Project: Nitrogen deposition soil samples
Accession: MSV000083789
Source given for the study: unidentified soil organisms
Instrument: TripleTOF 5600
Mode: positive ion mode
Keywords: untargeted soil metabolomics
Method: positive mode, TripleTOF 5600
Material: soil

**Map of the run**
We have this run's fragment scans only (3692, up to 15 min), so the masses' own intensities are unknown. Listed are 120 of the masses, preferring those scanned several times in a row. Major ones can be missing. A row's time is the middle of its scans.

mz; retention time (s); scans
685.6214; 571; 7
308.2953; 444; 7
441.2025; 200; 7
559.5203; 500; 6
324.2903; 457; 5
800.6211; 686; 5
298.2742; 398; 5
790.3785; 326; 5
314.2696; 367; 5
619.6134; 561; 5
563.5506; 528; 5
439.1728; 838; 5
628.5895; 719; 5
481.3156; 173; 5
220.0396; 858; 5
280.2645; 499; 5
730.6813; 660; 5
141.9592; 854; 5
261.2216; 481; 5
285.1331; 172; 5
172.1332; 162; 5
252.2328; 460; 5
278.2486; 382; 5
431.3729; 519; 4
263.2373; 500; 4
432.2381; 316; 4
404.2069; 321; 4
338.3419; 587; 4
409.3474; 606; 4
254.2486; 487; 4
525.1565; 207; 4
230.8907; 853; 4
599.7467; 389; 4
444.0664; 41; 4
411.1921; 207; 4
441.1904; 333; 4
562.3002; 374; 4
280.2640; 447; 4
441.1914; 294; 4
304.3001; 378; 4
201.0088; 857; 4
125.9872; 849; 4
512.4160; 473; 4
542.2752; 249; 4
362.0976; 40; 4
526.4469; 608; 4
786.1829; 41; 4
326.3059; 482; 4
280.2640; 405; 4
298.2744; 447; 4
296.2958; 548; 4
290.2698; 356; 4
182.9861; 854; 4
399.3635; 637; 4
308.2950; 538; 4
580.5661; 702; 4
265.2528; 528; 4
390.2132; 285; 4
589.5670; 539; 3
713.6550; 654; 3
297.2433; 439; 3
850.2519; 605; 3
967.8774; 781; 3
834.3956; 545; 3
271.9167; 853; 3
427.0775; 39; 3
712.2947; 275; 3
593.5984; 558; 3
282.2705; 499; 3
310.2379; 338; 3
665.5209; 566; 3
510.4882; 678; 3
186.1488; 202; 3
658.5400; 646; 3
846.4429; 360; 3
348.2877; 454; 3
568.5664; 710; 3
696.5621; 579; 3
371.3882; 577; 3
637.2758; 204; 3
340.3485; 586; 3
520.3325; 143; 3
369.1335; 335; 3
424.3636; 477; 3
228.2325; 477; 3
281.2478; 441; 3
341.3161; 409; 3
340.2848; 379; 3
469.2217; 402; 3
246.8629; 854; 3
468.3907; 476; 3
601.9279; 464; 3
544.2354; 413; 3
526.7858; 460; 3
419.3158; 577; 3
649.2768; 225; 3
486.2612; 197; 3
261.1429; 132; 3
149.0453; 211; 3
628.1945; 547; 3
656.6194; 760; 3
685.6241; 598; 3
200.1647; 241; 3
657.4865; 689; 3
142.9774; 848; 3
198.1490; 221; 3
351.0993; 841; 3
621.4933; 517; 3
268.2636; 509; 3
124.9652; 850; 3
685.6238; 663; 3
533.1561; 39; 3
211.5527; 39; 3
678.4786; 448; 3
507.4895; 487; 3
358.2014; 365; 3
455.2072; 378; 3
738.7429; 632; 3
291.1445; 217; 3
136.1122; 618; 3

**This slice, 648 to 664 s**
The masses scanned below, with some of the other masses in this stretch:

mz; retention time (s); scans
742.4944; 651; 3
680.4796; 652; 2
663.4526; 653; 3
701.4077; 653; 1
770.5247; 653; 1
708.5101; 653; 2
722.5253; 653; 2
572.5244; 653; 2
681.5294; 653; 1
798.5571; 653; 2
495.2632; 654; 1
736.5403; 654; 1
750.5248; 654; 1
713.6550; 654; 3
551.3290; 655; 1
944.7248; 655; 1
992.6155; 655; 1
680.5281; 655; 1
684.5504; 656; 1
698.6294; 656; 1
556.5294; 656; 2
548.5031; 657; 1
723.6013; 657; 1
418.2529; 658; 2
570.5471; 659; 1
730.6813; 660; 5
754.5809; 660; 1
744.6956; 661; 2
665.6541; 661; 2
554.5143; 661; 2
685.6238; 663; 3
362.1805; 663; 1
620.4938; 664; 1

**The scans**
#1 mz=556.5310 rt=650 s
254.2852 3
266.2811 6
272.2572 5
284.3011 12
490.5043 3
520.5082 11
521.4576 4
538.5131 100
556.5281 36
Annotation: The ion is C34H70NO4+. A better scan would help confirm this.

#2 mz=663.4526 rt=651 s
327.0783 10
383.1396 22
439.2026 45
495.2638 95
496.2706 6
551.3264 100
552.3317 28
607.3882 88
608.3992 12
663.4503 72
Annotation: [M+H]+, C42H63O4P, CC(C)(C)c1ccc(OP(=O)(Oc2ccc(C(C)(C)C)cc2C(C)(C)C)Oc2ccc(C(C)(C)C)cc2C(C)(C)C)c(C(C)(C)C)c1, Tris(2,4-di-tert-butylphenyl)phosphate [level 2].
Peaks:
  383.1396 C22H24O4P+
  439.2026 C26H32O4P+
  495.2638 C30H40O4P+
  551.3264 C34H48O4P+
  607.3882 C38H56O4P+ loss of C4H8
  663.4503 C42H64O4P+ (precursor)

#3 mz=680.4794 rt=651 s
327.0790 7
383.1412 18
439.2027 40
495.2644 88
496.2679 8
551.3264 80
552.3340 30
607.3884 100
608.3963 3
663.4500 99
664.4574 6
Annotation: Comes out with scan 2, and the two masses fit one molecule, C42H63O4P, as [M+H]+ there and [M+NH4]+ here. [M+NH4]+ of C42H63O4P, probably Tris(2,4-di-tert-butylphenyl)phosphate, CC(C)(C)c1ccc(OP(=O)(Oc2ccc(C(C)(C)C)cc2C(C)(C)C)Oc2ccc(C(C)(C)C)cc2C(C)(C)C)c(C(C)(C)C)c1.
Possible structures for C42H63O4P [M+NH4]+ (probability):
  Tris(2,4-di-tert-butylphenyl)phosphate, CC(C)(C)c1ccc(OP(=O)(Oc2ccc(C(C)(C)C)cc2C(C)(C)C)Oc2ccc(C(C)(C)C)cc2C(C)(C)C)c(C(C)(C)C)c1 71%
  tris(3,5-ditert-butylphenyl) phosphate, CC(C)(C)c1cc(OP(=O)(Oc2cc(C(C)(C)C)cc(C(C)(C)C)c2)Oc2cc(C(C)(C)C)cc(C(C)(C)C)c2)cc(C(C)(C)C)c1 4%
  other 25%
Peaks:
  383.1412 C22H24O4P+
  439.2027 C26H32O4P+
  495.2644 C30H40O4P+
  551.3264 C34H48O4P+
  607.3884 C38H56O4P+ loss of C4H11N
  663.4500 C42H64O4P+ loss of NH3
  664.4574 C41H63NO4P+ loss of CH4

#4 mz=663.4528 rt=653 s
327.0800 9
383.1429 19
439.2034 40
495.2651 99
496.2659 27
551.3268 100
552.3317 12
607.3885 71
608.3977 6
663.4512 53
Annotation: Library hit: Tris(2,4-di-tert-butylphenyl)phosphate; C42H63O4P; [M+H]+; CC(C)(C)c1ccc(OP(=O)(Oc2ccc(C(C)(C)C)cc2C(C)(C)C)Oc2ccc(C(C)(C)C)cc2C(C)(C)C)c(C(C)(C)C)c1.
Peaks:
  383.1429 C22H24O4P+
  439.2034 C26H32O4P+
  495.2651 C30H40O4P+
  551.3268 C34H48O4P+
  607.3885 C38H56O4P+ loss of C4H8
  663.4512 C42H64O4P+ (precursor)

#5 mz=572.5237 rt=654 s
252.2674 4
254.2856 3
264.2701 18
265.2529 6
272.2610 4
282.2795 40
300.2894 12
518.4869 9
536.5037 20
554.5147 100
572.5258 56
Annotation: A weak lead: Cer 34:0;O4, C34H69NO5, [M+H]+.
Peaks:
  264.2701 C18H34N+
  265.2529 C18H33O+
  282.2795 C18H36NO+
  300.2894 C18H38NO2+
  536.5037 C34H66NO3+ loss of 2 H2O
  554.5147 C34H68NO4+ loss of H2O
  572.5258 C34H70NO5+ (precursor)

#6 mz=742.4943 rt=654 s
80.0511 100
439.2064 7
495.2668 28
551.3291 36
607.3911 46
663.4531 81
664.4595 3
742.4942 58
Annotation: Formula candidates: C40H72NO9S+, score 0.08. Small ions: 80.0511 C5H6N+.

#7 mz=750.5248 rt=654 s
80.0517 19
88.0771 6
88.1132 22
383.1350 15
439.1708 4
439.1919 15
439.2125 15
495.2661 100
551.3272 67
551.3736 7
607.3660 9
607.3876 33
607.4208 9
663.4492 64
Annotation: Small ions: 88.1132 C5H14N+, 88.0771 C4H10NO+.

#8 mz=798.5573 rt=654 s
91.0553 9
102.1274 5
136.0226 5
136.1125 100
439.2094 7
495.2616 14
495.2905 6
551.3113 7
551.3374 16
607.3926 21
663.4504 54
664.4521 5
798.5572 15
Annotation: Small ions: 102.1274 C6H16N+, 91.0553 C7H7+.

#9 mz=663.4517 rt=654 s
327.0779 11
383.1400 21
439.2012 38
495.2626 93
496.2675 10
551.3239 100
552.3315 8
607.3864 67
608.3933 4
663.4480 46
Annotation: The ion is C42H64O4P+.

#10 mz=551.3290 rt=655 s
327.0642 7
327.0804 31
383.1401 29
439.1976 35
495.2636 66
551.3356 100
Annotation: [M+H]+ of C34H47O4P; best candidate, uncertain: bis(2,4-ditert-butylphenyl) phenyl phosphate, CC(C)(C)c1ccc(OP(=O)(Oc2ccccc2)Oc2ccc(C(C)(C)C)cc2C(C)(C)C)c(C(C)(C)C)c1.
Possible structures for C34H47O4P [M+H]+ (probability):
  bis(2,4-ditert-butylphenyl) phenyl phosphate, CC(C)(C)c1ccc(OP(=O)(Oc2ccccc2)Oc2ccc(C(C)(C)C)cc2C(C)(C)C)c(C(C)(C)C)c1 55%
  other 45%
Peaks:
  327.0804 C18H16O4P+
  383.1401 C22H24O4P+
  495.2636 C30H40O4P+ loss of C4H8
  551.3356 C34H48O4P+ (precursor)

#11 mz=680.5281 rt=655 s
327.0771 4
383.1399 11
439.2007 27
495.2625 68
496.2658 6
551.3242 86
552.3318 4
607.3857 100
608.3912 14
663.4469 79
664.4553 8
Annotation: Best ion formula, uncertain: C41H71NNaO5+. Another ion of the same compound would help confirm this. Some main peaks are unassigned, so the spectrum may be mixed.

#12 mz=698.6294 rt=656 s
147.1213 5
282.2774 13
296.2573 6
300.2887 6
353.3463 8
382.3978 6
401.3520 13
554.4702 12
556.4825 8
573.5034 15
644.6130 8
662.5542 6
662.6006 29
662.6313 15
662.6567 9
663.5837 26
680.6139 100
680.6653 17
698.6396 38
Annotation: Best ion formula, uncertain: C42H84NO6+. A better scan would help confirm this.

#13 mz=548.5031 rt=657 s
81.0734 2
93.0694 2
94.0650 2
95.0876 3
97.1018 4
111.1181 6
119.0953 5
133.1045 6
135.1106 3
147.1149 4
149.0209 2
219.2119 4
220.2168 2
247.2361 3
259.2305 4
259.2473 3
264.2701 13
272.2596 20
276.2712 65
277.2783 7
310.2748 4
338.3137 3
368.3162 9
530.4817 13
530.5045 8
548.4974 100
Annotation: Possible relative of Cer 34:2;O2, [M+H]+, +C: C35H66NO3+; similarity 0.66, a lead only. Formula candidates: C35H66NO3+, score 0.49. Small ions: 111.1181 C8H15+, 97.1018 C7H13+.

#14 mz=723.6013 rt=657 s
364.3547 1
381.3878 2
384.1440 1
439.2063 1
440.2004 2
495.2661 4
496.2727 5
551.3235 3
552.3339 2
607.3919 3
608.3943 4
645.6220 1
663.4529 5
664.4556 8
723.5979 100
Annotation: Best ion formula, uncertain: C44H80N2NaO4+. Another ion of the same compound would help confirm this.

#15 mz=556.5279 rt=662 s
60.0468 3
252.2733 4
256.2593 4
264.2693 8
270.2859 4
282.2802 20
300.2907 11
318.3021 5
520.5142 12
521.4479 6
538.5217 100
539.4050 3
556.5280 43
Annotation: The ion is C34H70NO4+.
Peaks:
  264.2693 C18H34N+
  282.2802 C18H36NO+
  300.2907 C18H38NO2+
  318.3021 C18H40NO3+
  520.5142 C34H66NO2+ loss of 2 H2O
  538.5217 C34H68NO3+ loss of H2O
  556.5280 C34H70NO4+ (precursor)

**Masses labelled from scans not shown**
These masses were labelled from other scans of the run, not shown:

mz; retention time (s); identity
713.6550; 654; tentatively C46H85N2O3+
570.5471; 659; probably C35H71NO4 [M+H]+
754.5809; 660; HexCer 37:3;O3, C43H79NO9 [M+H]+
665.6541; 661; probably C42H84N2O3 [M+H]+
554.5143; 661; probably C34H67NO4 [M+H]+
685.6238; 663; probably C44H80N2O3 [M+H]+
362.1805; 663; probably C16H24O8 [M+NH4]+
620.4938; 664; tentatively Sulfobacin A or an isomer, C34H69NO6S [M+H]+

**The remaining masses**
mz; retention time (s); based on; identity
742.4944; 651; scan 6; no label
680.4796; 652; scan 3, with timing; probably [M+NH4]+ of the molecule that gives 663.4526 (putatively Tris(2,4-di-tert-butylphenyl)phosphate), usually a lab contaminant
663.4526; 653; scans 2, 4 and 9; putatively Tris(2,4-di-tert-butylphenyl)phosphate, C42H63O4P [M+H]+, usually a lab contaminant
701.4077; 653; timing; probably [M+K]+ of the molecule that gives 663.4526 (putatively Tris(2,4-di-tert-butylphenyl)phosphate), usually a lab contaminant
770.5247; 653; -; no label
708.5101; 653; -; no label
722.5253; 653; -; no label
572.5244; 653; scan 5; tentatively Cer 34:0;O4, C34H69NO5 [M+H]+
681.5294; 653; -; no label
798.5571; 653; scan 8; no label
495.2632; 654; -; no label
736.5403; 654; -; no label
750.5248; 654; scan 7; no label
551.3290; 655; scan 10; tentatively bis(2,4-ditert-butylphenyl) phenyl phosphate, C34H47O4P [M+H]+, usually a lab contaminant
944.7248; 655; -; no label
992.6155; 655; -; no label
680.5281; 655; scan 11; tentatively C41H71NNaO5+ (the spectrum may be mixed)
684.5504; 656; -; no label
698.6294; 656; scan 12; tentatively C42H84NO6+
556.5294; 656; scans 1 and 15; probably C34H70NO4+
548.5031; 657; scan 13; no label
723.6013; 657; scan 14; tentatively C44H80N2NaO4+
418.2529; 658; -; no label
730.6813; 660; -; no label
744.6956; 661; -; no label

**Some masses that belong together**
- At 653 s, 3 masses probably come from one molecule, putatively Tris(2,4-di-tert-butylphenyl)phosphate (C42H63O4P), usually a lab contaminant: 663.4526 [M+H]+, 680.4796 [M+NH4]+ and 701.4077 [M+K]+.